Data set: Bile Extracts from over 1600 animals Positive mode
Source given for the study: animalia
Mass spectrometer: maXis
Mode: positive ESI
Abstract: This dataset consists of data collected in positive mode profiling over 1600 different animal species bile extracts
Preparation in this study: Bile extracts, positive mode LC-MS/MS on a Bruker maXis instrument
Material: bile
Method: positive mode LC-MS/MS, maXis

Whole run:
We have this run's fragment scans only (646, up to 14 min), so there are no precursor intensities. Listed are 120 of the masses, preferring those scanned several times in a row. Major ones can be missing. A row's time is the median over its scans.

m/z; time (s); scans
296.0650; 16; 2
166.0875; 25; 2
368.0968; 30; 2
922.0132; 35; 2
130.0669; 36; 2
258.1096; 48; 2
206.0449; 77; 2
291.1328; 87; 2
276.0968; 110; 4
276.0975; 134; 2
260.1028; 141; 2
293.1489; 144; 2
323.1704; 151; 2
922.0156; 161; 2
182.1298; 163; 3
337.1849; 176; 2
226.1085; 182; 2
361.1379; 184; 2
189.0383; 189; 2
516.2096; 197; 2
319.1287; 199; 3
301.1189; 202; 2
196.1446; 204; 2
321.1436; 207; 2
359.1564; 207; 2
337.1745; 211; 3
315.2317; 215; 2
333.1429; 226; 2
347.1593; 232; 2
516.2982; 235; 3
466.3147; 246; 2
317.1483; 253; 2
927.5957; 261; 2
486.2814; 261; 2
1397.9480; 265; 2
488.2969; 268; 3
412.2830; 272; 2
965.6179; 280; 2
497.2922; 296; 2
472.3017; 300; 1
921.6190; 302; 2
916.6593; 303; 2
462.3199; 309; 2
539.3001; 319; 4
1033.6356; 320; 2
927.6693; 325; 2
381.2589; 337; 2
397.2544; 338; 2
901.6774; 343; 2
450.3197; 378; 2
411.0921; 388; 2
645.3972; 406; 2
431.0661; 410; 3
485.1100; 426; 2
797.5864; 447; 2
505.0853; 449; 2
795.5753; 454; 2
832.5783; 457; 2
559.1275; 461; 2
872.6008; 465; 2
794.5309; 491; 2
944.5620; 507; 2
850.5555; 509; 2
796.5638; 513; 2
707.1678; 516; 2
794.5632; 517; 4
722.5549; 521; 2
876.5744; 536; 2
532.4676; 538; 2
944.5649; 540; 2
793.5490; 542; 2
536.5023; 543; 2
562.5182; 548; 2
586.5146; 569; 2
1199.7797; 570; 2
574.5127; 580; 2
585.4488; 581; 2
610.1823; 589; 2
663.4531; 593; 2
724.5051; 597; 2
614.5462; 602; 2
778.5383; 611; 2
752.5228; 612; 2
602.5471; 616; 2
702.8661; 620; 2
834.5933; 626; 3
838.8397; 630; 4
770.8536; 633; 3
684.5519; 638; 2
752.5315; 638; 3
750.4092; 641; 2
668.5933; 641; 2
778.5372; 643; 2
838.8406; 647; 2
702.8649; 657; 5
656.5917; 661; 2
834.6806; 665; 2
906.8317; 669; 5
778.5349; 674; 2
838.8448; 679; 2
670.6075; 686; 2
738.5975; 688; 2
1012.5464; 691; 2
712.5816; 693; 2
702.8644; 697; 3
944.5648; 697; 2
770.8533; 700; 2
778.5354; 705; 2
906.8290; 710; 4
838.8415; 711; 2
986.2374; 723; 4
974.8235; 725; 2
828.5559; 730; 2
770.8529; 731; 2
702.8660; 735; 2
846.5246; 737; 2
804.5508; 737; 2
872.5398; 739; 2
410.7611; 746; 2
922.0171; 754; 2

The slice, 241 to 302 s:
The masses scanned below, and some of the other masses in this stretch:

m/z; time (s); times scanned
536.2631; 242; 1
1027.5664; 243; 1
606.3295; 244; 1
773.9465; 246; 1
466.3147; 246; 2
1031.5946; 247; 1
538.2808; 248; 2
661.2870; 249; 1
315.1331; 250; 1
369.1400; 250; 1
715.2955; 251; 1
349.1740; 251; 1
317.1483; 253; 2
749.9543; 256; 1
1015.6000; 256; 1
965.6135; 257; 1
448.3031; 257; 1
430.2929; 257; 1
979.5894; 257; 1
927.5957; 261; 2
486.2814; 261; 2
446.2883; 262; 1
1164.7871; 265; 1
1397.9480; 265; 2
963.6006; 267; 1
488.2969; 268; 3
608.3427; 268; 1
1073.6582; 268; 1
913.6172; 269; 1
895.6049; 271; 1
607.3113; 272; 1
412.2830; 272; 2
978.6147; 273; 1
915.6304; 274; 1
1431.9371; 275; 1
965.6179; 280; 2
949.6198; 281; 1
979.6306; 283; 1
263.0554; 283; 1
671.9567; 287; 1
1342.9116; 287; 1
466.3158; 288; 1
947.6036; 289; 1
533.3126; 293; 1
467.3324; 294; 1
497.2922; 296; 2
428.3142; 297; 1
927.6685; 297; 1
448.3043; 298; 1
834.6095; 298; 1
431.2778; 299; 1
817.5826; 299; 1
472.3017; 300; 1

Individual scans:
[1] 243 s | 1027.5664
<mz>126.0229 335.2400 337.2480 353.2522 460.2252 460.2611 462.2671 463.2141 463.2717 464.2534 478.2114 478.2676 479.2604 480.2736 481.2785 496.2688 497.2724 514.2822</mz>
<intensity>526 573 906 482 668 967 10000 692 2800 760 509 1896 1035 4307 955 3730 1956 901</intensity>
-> Best ion formula, uncertain: C52H87N2O14S2+. This scan alone may not settle the call.
Peak assignments:
126.0229 = C2H8NO3S+
337.2480 = C19H33N2O3+

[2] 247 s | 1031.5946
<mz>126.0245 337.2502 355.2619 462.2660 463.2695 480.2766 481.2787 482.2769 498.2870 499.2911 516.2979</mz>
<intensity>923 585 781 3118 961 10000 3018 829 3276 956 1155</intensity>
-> The ion is C52H91N2O14S2+. Likely class: Steroids and steroid derivatives.

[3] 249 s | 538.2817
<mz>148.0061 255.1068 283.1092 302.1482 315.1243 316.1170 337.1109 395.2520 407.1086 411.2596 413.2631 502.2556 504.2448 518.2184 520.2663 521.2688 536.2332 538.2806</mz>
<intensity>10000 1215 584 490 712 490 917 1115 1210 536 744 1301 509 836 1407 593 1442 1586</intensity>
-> Ion C26H45NNaO7S+, likely [M+Na]+ of C26H45NO7S; structure open. Likely class: Steroids and steroid derivatives.
Structure candidates for C26H45NO7S [M+Na]+, most likely first:
taurohyocholic acid, CC(CCC(=O)NCCS(=O)(=O)O)C1CCC2C3C(O)C(O)C4CC(O)CCC4(C)C3CCC12C 9%
CC(CCC(=O)NCCS(=O)(=O)O)C1CCC2C3(O)CCC4CC(O)CCC4(C)C3CC(O)C12C 6%
CC(CCC(=O)NCCS(=O)(=O)O)C1CCC2C3C(O)CC4CC(O)CCC4(C)C3(O)CCC12C 3%
something else 82%
Peak assignments:
148.0061 = C4H6NO3S+
255.1068 = C13H19O3S+
337.1109 = C15H22NaO5S+
413.2631 = C24H38NaO4+
520.2663 = C26H43NNaO6S+ (loss of H2O)
538.2806 = C26H45NNaO7S+ precursor

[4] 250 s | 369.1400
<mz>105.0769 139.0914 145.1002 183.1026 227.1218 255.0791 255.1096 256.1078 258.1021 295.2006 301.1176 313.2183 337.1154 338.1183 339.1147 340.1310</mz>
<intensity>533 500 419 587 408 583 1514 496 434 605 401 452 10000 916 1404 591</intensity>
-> Ion C18H22N2NaO5+, likely [M+Na]+ of C18H22N2O5; structure open. Another ion of the same compound would help confirm this.
Peak assignments:
183.1026 = C10H15O3+
255.1096 = C13H16N2NaO2+
337.1154 = C17H18N2NaO4+ (loss of CH4O)

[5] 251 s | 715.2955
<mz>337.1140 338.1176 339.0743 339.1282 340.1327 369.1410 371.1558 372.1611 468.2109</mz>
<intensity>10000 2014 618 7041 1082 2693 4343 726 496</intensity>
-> Appears at about the same time as scan 4, and together they fit one molecule, C18H22N2O5, as [M+Na]+ there and [2M+Na]+ here. Going by this scan only: Ranked ion formulas (unconfirmed): C37H47O14+, score 0.21.

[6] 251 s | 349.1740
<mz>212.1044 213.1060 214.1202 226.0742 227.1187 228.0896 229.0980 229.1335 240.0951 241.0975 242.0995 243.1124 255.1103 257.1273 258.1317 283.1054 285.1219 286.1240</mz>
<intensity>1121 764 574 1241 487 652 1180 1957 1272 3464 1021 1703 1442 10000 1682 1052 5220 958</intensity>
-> Best ion formula, uncertain: C18H25N2O5+.
Structure candidates for C18H24N2O5 [M+H]+, most likely first:
COc1ccc(-c2cc(N)ccc2NCC(O)CO)c(OC)c1OC 10%
COc1ccc(-c2cc(CC(O)CO)cc(N)c2N)c(OC)c1OC 6%
COc1ccc(-c2cc(N)cc(N)c2CC(O)CO)c(OC)c1OC 5%
COc1ccc(-c2cc(NCC(O)CO)ccc2N)c(OC)c1OC 5%
something else 74%
Peak assignments:
227.1187 = C14H15N2O+
229.0980 = C13H13N2O2+
229.1335 = C14H17N2O+
243.1124 = C14H15N2O2+
257.1273 = C15H17N2O2+ (loss of C3H8O3)
283.1054 = C16H15N2O3+
285.1219 = C16H17N2O3+

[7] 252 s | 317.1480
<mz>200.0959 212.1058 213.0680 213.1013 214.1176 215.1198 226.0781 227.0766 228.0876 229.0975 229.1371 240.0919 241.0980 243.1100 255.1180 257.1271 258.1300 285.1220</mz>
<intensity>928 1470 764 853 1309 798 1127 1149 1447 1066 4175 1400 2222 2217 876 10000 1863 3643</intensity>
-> Best ion formula, uncertain: C17H21N2O4+.
Peak assignments:
212.1058 = C14H14NO+
213.0680 = C12H9N2O2+
213.1013 = C13H13N2O+
215.1198 = C13H15N2O+
229.0975 = C13H13N2O2+ (loss of C4H8O2)
241.0980 = C14H13N2O2+ (loss of C3H8O2)
257.1271 = C15H17N2O2+ (loss of C2H4O2)
285.1220 = C16H17N2O3+ (loss of CH4O)

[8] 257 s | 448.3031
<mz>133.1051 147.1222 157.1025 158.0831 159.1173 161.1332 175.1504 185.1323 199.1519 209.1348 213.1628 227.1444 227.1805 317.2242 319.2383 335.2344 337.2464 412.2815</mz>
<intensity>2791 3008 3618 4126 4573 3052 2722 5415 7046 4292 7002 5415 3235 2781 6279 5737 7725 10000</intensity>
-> [M+H-H2O]+ of C26H43NO6; best candidate, uncertain: glycocholic acid, CC(CCC(=O)NCC(=O)O)C1CCC2C3C(O)CC4CC(O)CCC4(C)C3CC(O)C12C. Likely class: Steroids and steroid derivatives.
Structure candidates for C26H43NO6 [M+H-H2O]+, most likely first:
glycocholic acid, CC(CCC(=O)NCC(=O)O)C1CCC2C3C(O)CC4CC(O)CCC4(C)C3CC(O)C12C 67%
CC(CCC(=O)NCC(=O)O)C1CCC2C3(O)CCC4CC(O)CCC4(C)C3CC(O)C12C 3%
something else 30%
Peak assignments:
157.1025 = C12H13+
159.1173 = C12H15+
161.1332 = C12H17+
185.1323 = C14H17+
209.1348 = C16H17+
213.1628 = C16H21+
227.1444 = C16H19O+
227.1805 = C17H23+
317.2242 = C24H29+
335.2344 = C24H31O+
412.2815 = C26H38NO3+ (loss of 2 H2O)

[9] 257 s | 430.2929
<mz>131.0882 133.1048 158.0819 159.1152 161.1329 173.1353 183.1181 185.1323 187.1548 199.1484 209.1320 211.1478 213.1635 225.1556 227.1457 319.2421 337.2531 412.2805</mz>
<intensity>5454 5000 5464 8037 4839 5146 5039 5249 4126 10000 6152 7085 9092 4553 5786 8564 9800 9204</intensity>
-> The ion is C26H40NO4+. Likely class: Steroids and steroid derivatives.
Peak assignments:
158.0819 = C7H12NO3+
161.1329 = C12H17+
183.1181 = C14H15+
185.1323 = C14H17+
199.1484 = C15H19+
209.1320 = C16H17+
211.1478 = C16H19+
213.1635 = C16H21+
319.2421 = C24H31+
337.2531 = C24H33O+ (loss of C2H7NO3)

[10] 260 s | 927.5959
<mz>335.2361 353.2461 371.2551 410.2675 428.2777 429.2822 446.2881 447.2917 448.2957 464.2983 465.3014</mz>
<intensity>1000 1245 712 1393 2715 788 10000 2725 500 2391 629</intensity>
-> Best ion formula, uncertain: C52H83N2O12+. Likely class: Steroids and steroid derivatives.
Peak assignments:
410.2675 = C26H36NO3+

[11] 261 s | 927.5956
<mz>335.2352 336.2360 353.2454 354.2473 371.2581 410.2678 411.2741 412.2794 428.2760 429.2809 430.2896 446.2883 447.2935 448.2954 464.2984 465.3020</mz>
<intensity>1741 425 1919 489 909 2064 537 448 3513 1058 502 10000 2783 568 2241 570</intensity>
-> Best ion formula, uncertain: C52H83N2O12+. Likely class: Steroids and steroid derivatives.
Peak assignments:
410.2678 = C26H36NO3+

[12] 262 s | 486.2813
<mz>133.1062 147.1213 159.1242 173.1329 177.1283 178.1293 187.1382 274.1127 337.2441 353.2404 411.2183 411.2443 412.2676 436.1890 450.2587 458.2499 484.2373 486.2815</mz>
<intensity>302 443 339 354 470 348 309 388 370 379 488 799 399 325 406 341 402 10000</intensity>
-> Best ion formula, uncertain: C26H41NNaO6+. This scan alone may not settle the call.

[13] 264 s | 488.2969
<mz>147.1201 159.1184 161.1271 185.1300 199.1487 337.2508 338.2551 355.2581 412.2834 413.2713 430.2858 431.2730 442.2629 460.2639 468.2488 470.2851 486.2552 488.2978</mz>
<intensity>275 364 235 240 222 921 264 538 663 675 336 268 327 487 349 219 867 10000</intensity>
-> Tentatively glycocholic acid, CC(CCC(=O)NCC(=O)O)C1CCC2C3C(O)CC4CC(O)CCC4(C)C3CC(O)C12C or a related isomer (C26H43NO6, [M+Na]+). Likely class: Steroids and steroid derivatives.
Peak assignments:
159.1184 = C12H15+
199.1487 = C15H19+
355.2581 = C22H36NaO2+
413.2713 = C26H37O4+
460.2639 = C24H39NNaO6+ (loss of C2H4)
470.2851 = C26H41NNaO5+ (loss of H2O)
488.2978 = C26H43NNaO6+ precursor

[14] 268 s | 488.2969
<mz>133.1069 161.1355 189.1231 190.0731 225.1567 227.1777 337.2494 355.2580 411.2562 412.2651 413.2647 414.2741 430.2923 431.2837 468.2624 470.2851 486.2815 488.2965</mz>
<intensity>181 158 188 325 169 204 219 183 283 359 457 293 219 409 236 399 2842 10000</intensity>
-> The ion is C26H43NNaO6+.

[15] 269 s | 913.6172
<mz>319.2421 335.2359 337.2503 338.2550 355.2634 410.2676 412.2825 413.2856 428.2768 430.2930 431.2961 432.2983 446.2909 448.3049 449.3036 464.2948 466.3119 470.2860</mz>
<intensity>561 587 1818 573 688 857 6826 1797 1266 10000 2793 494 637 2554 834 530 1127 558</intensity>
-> [M+H]+ of C52H84N2O11; best candidate, uncertain: CC(CCC(=O)NCC(=O)OC1CCC2(C)C(C1)CC(O)C1C2CC(O)C2(C)C(C(C)CCC(=O)NCC(=O)O)CCC12)C1CCC2C3C(O)CC4CC(O)CCC4(C)C3CC(O)C12C.
Structure candidates for C52H84N2O11 [M+H]+, most likely first:
CC(CCC(=O)NCC(=O)OC1CCC2(C)C(C1)CC(O)C1C2CC(O)C2(C)C(C(C)CCC(=O)NCC(=O)O)CCC12)C1CCC2C3C(O)CC4CC(O)CCC4(C)C3CC(O)C12C 51%
something else 49%
Peak assignments:
319.2421 = C24H31+
355.2634 = C24H35O2+
410.2676 = C26H36NO3+
446.2909 = C26H40NO5+
448.3049 = C26H42NO5+
464.2948 = C33H38NO+
466.3119 = C33H40NO+
470.2860 = C35H36N+

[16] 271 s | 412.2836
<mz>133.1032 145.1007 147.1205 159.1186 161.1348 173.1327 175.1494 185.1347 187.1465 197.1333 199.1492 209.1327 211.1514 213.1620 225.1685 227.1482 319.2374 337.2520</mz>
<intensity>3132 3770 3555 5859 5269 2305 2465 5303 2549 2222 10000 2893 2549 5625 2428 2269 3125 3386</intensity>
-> The ion is C26H38NO3+. May be an in-source fragment.

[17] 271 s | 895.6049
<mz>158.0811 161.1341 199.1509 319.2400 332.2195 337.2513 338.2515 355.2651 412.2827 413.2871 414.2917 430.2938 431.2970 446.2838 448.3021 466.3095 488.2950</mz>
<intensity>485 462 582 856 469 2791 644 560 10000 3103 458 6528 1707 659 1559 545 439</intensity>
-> Appears at about the same time as scan 15, and together they fit one molecule, C52H84N2O11, as [M+H]+ there and [M+H-H2O]+ here. The ion is then C52H83N2O10+.
Peak assignments:
158.0811 = C7H12NO3+
161.1341 = C12H17+
355.2651 = C24H35O2+
430.2938 = C26H40NO4+
446.2838 = C33H36N+
448.3021 = C33H38N+
466.3095 = C33H40NO+
488.2950 = C35H38NO+

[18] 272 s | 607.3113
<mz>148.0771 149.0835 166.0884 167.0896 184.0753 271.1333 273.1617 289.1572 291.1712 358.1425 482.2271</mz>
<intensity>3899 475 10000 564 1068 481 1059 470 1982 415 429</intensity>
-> Best ion formula, uncertain: C33H43N4O7+. Much of the strong signal is not assigned to this ion.

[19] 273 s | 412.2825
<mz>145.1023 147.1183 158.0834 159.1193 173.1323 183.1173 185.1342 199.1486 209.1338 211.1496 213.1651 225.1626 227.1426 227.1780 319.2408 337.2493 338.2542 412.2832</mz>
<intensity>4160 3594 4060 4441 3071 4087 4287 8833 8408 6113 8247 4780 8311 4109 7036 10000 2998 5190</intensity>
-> Ion C26H38NO3+, likely [M+H-2H2O]+ of C26H41NO5; structure open. Likely class: Steroids and steroid derivatives.
Peak assignments:
145.1023 = C11H13+
147.1183 = C11H15+
173.1323 = C13H17+
183.1173 = C14H15+
185.1342 = C14H17+
199.1486 = C15H19+
209.1338 = C16H17+
211.1496 = C16H19+
213.1651 = C16H21+
225.1626 = C17H21+
227.1426 = C16H19O+
227.1780 = C17H23+
319.2408 = C24H31+ (loss of C2H7NO3)
412.2832 = C26H38NO3+ precursor

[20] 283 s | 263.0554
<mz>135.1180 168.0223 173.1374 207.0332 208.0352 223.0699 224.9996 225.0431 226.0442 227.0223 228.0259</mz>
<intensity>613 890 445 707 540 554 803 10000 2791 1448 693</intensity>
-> Reads as siloxane background ion.

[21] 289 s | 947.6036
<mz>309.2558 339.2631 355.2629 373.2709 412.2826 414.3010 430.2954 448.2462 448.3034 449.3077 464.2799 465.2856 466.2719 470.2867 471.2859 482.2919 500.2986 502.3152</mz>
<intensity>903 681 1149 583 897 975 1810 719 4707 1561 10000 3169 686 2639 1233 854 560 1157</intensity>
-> Best ion formula, uncertain: C52H87N2O11S+.
Structure candidates for C52H86N2O11S [M+H]+, most likely first:
CC(CCC(=O)NCCS(=O)(=O)O)C1CCC2C3C(O)CC4CC(OC(=O)CNC(=O)CCC(C)C5CCC6C7C(O)CC8CC(O)CCC8(C)C7CC(O)C56C)CCC4(C)C3CCC12C 47%
something else 53%
Peak assignments:
339.2631 = C19H35N2O3+

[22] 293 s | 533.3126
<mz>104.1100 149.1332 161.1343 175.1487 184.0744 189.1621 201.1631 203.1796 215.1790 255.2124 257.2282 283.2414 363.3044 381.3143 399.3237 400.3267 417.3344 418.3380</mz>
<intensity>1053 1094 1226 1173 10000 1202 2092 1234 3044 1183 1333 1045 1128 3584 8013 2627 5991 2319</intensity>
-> Low-mass fragments fit 149.1332 C11H17+.

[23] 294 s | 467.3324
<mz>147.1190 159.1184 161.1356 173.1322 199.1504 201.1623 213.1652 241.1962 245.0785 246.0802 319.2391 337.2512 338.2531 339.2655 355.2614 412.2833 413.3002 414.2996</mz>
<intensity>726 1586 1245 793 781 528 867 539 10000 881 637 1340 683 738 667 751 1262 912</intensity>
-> Ion C27H47O6+, likely [M+H]+ of C27H46O6; structure open.

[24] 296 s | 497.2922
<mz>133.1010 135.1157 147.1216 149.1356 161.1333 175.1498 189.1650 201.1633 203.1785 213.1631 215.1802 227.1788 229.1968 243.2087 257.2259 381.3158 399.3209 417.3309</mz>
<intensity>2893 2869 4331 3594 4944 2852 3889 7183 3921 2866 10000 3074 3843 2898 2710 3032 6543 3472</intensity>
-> The ion is C27H45O6S+. Likely class: Steroids and steroid derivatives.
Peak assignments:
133.1010 = C10H13+
135.1157 = C10H15+
147.1216 = C8H19S+
161.1333 = C12H17+
175.1498 = C13H19+
189.1650 = C14H21+
201.1633 = C15H21+
203.1785 = C15H23+
213.1631 = C16H21+
215.1802 = C16H23+
227.1788 = C17H23+
257.2259 = C19H29+
381.3158 = C24H45OS+

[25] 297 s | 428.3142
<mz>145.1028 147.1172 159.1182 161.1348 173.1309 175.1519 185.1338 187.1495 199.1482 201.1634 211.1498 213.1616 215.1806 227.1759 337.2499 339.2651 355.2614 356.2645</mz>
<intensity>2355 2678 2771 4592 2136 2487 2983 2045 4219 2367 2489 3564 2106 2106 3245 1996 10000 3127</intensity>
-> Mass differences fit C3H9NO2 to 337.2499. Low-mass fragments fit 147.1172 C11H15+.

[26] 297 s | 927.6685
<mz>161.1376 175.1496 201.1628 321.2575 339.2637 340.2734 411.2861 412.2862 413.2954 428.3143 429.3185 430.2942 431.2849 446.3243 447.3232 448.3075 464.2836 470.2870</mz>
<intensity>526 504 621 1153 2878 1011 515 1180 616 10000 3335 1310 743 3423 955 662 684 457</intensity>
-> The ion is C54H91N2O10+. Likely class: Steroids and steroid derivatives.
Peak assignments:
175.1496 = C13H19+
201.1628 = C15H21+
321.2575 = C24H33+
339.2637 = C19H35N2O3+
412.2862 = C26H38NO3+
413.2954 = C29H37N2+
428.3143 = C27H42NO3+
430.2942 = C26H40NO4+
448.3075 = C26H42NO5+

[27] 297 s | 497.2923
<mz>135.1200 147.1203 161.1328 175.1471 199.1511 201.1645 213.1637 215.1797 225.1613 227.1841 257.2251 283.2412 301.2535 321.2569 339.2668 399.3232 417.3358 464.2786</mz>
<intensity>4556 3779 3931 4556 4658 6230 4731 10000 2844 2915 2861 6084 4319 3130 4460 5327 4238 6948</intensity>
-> Best ion formula, uncertain: C27H45O6S+.
Peak assignments:
147.1203 = C8H19S+
161.1328 = C12H17+
175.1471 = C13H19+
199.1511 = C12H23S+
201.1645 = C15H21+
213.1637 = C16H21+
215.1797 = C16H23+
227.1841 = C14H27S+
257.2251 = C19H29+
283.2412 = C21H31+
301.2535 = C21H33O+
321.2569 = C24H33+
339.2668 = C24H35O+
399.3232 = C27H43O2+ (loss of H2O4S)
417.3358 = C27H45O3+ (loss of SO3)

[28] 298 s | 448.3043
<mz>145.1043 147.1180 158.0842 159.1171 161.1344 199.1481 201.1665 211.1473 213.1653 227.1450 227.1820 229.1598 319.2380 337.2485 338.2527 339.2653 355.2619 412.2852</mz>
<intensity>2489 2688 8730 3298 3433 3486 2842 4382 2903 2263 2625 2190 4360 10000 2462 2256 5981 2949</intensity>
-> The ion is C26H42NO5+. Likely class: Steroids and steroid derivatives. This scan alone may not settle the call.
Peak assignments:
147.1180 = C11H15+
159.1171 = C12H15+
199.1481 = C15H19+
211.1473 = C16H19+
213.1653 = C16H21+
227.1450 = C16H19O+
229.1598 = C16H21O+
355.2619 = C24H35O2+ (loss of C2H7NO3)
412.2852 = C26H38NO3+ (loss of 2 H2O)

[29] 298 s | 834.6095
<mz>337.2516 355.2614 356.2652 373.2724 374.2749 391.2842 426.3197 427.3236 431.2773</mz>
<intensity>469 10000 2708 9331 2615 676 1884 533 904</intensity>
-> The ion is C48H84NO10+. Likely class: Steroids and steroid derivatives.
Peak assignments:
337.2516 = C24H33O+
355.2614 = C24H35O2+
373.2724 = C24H37O3+
391.2842 = C24H39O4+

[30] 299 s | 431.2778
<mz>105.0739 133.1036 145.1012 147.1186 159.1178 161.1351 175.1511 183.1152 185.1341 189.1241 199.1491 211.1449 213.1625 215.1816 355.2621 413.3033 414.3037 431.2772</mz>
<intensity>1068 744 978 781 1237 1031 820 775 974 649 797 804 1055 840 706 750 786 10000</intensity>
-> Best ion formula, uncertain: C24H40NaO5+.
Peak assignments:
145.1012 = C11H13+
159.1178 = C12H15+
185.1341 = C14H17+
189.1241 = C11H18NaO+
199.1491 = C15H19+
215.1816 = C16H23+
431.2772 = C24H40NaO5+ precursor

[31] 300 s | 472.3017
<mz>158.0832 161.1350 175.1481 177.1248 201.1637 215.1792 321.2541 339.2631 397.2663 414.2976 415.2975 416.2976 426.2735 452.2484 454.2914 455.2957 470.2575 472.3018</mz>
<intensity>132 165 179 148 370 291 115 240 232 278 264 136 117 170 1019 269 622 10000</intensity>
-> Ion C26H43NNaO5+, likely [M+Na]+ of C26H43NO5; structure open. Likely class: Steroids and steroid derivatives.
Structure candidates for C26H43NO5 [M+Na]+, most likely first:
Glycohyodeoxycholic acid, CC(CCC(=O)NCC(=O)O)C1CCC2C3CC(O)C4CC(O)CCC4(C)C3CCC12C 9%
Glycoursodeoxycholic acid, CC(CCC(=O)NCC(=O)O)C1CCC2C3C(O)CC4CC(O)CCC4(C)C3CCC12C 4%
something else 87%
Peak assignments:
175.1481 = C13H19+
177.1248 = C10H18NaO+
201.1637 = C15H21+
339.2631 = C22H36NaO+
454.2914 = C26H41NNaO4+ (loss of H2O)
472.3018 = C26H43NNaO5+ precursor

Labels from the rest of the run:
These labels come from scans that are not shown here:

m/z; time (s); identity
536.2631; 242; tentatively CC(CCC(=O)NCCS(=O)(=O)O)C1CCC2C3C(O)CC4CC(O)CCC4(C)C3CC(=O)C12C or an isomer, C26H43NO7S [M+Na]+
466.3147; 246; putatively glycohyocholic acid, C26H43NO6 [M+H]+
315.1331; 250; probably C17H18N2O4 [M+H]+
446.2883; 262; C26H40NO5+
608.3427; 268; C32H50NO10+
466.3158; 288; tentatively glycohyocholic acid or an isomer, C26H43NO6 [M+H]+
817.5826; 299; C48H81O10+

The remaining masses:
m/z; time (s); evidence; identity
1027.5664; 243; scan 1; tentatively C52H87N2O14S2+
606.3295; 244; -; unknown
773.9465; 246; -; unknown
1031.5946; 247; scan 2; C52H91N2O14S2+
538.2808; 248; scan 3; probably C26H45NO7S [M+Na]+
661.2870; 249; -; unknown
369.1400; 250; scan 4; probably C18H22N2O5 [M+Na]+
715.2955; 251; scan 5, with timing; probably [2M+Na]+ of the molecule that gives 369.1400 (C18H22N2O5)
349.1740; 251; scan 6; tentatively C18H25N2O5+
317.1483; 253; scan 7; tentatively C17H21N2O4+
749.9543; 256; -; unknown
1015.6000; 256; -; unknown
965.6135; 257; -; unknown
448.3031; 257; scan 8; tentatively glycocholic acid, C26H43NO6 [M+H-H2O]+
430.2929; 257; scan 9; C26H40NO4+
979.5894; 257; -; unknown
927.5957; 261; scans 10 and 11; tentatively C52H83N2O12+
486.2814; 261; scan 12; tentatively C26H41NNaO6+
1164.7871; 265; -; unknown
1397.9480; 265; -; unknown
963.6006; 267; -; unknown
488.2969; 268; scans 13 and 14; tentatively glycocholic acid or an isomer, C26H43NO6 [M+Na]+
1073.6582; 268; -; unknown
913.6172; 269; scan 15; tentatively CC(CCC(=O)NCC(=O)OC1CCC2(C)C(C1)CC(O)C1C2CC(O)C2(C)C(C(C)CCC(=O)NCC(=O)O)CCC12)C1CCC2C3C(O)CC4CC(O)CCC4(C)C3CC(O)C12C, C52H84N2O11 [M+H]+
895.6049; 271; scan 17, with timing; probably [M+H-H2O]+ of the molecule that gives 913.6172 (C52H84N2O11)
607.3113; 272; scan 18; tentatively C33H43N4O7+ (the spectrum may be mixed)
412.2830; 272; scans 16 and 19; probably C26H41NO5 [M+H-2H2O]+
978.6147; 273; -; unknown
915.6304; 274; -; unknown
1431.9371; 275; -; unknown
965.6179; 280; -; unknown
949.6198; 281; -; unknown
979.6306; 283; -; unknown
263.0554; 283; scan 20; probably a siloxane background ion
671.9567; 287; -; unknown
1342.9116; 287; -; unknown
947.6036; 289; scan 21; tentatively C52H87N2O11S+
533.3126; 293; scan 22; unknown
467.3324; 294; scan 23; probably C27H46O6 [M+H]+
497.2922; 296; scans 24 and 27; C27H45O6S+
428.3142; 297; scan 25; unknown
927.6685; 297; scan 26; C54H91N2O10+
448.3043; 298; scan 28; probably C26H42NO5+
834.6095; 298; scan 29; C48H84NO10+
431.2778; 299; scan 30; tentatively C24H40NaO5+
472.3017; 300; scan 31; probably C26H43NO5 [M+Na]+

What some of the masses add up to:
- At 250 s, 2 masses probably come from one molecule, C18H22N2O5: 369.1400 [M+Na]+ and 715.2955 [2M+Na]+.
- At 269 s, 2 masses probably come from one molecule, tentatively CC(CCC(=O)NCC(=O)OC1CCC2(C)C(C1)CC(O)C1C2CC(O)C2(C)C(C(C)CCC(=O)NCC(=O)O)CCC12)C1CCC2C3C(O)CC4CC(O)CCC4(C)C3CC(O)C12C (C52H84N2O11): 913.6172 [M+H]+ and 895.6049 [M+H-H2O]+.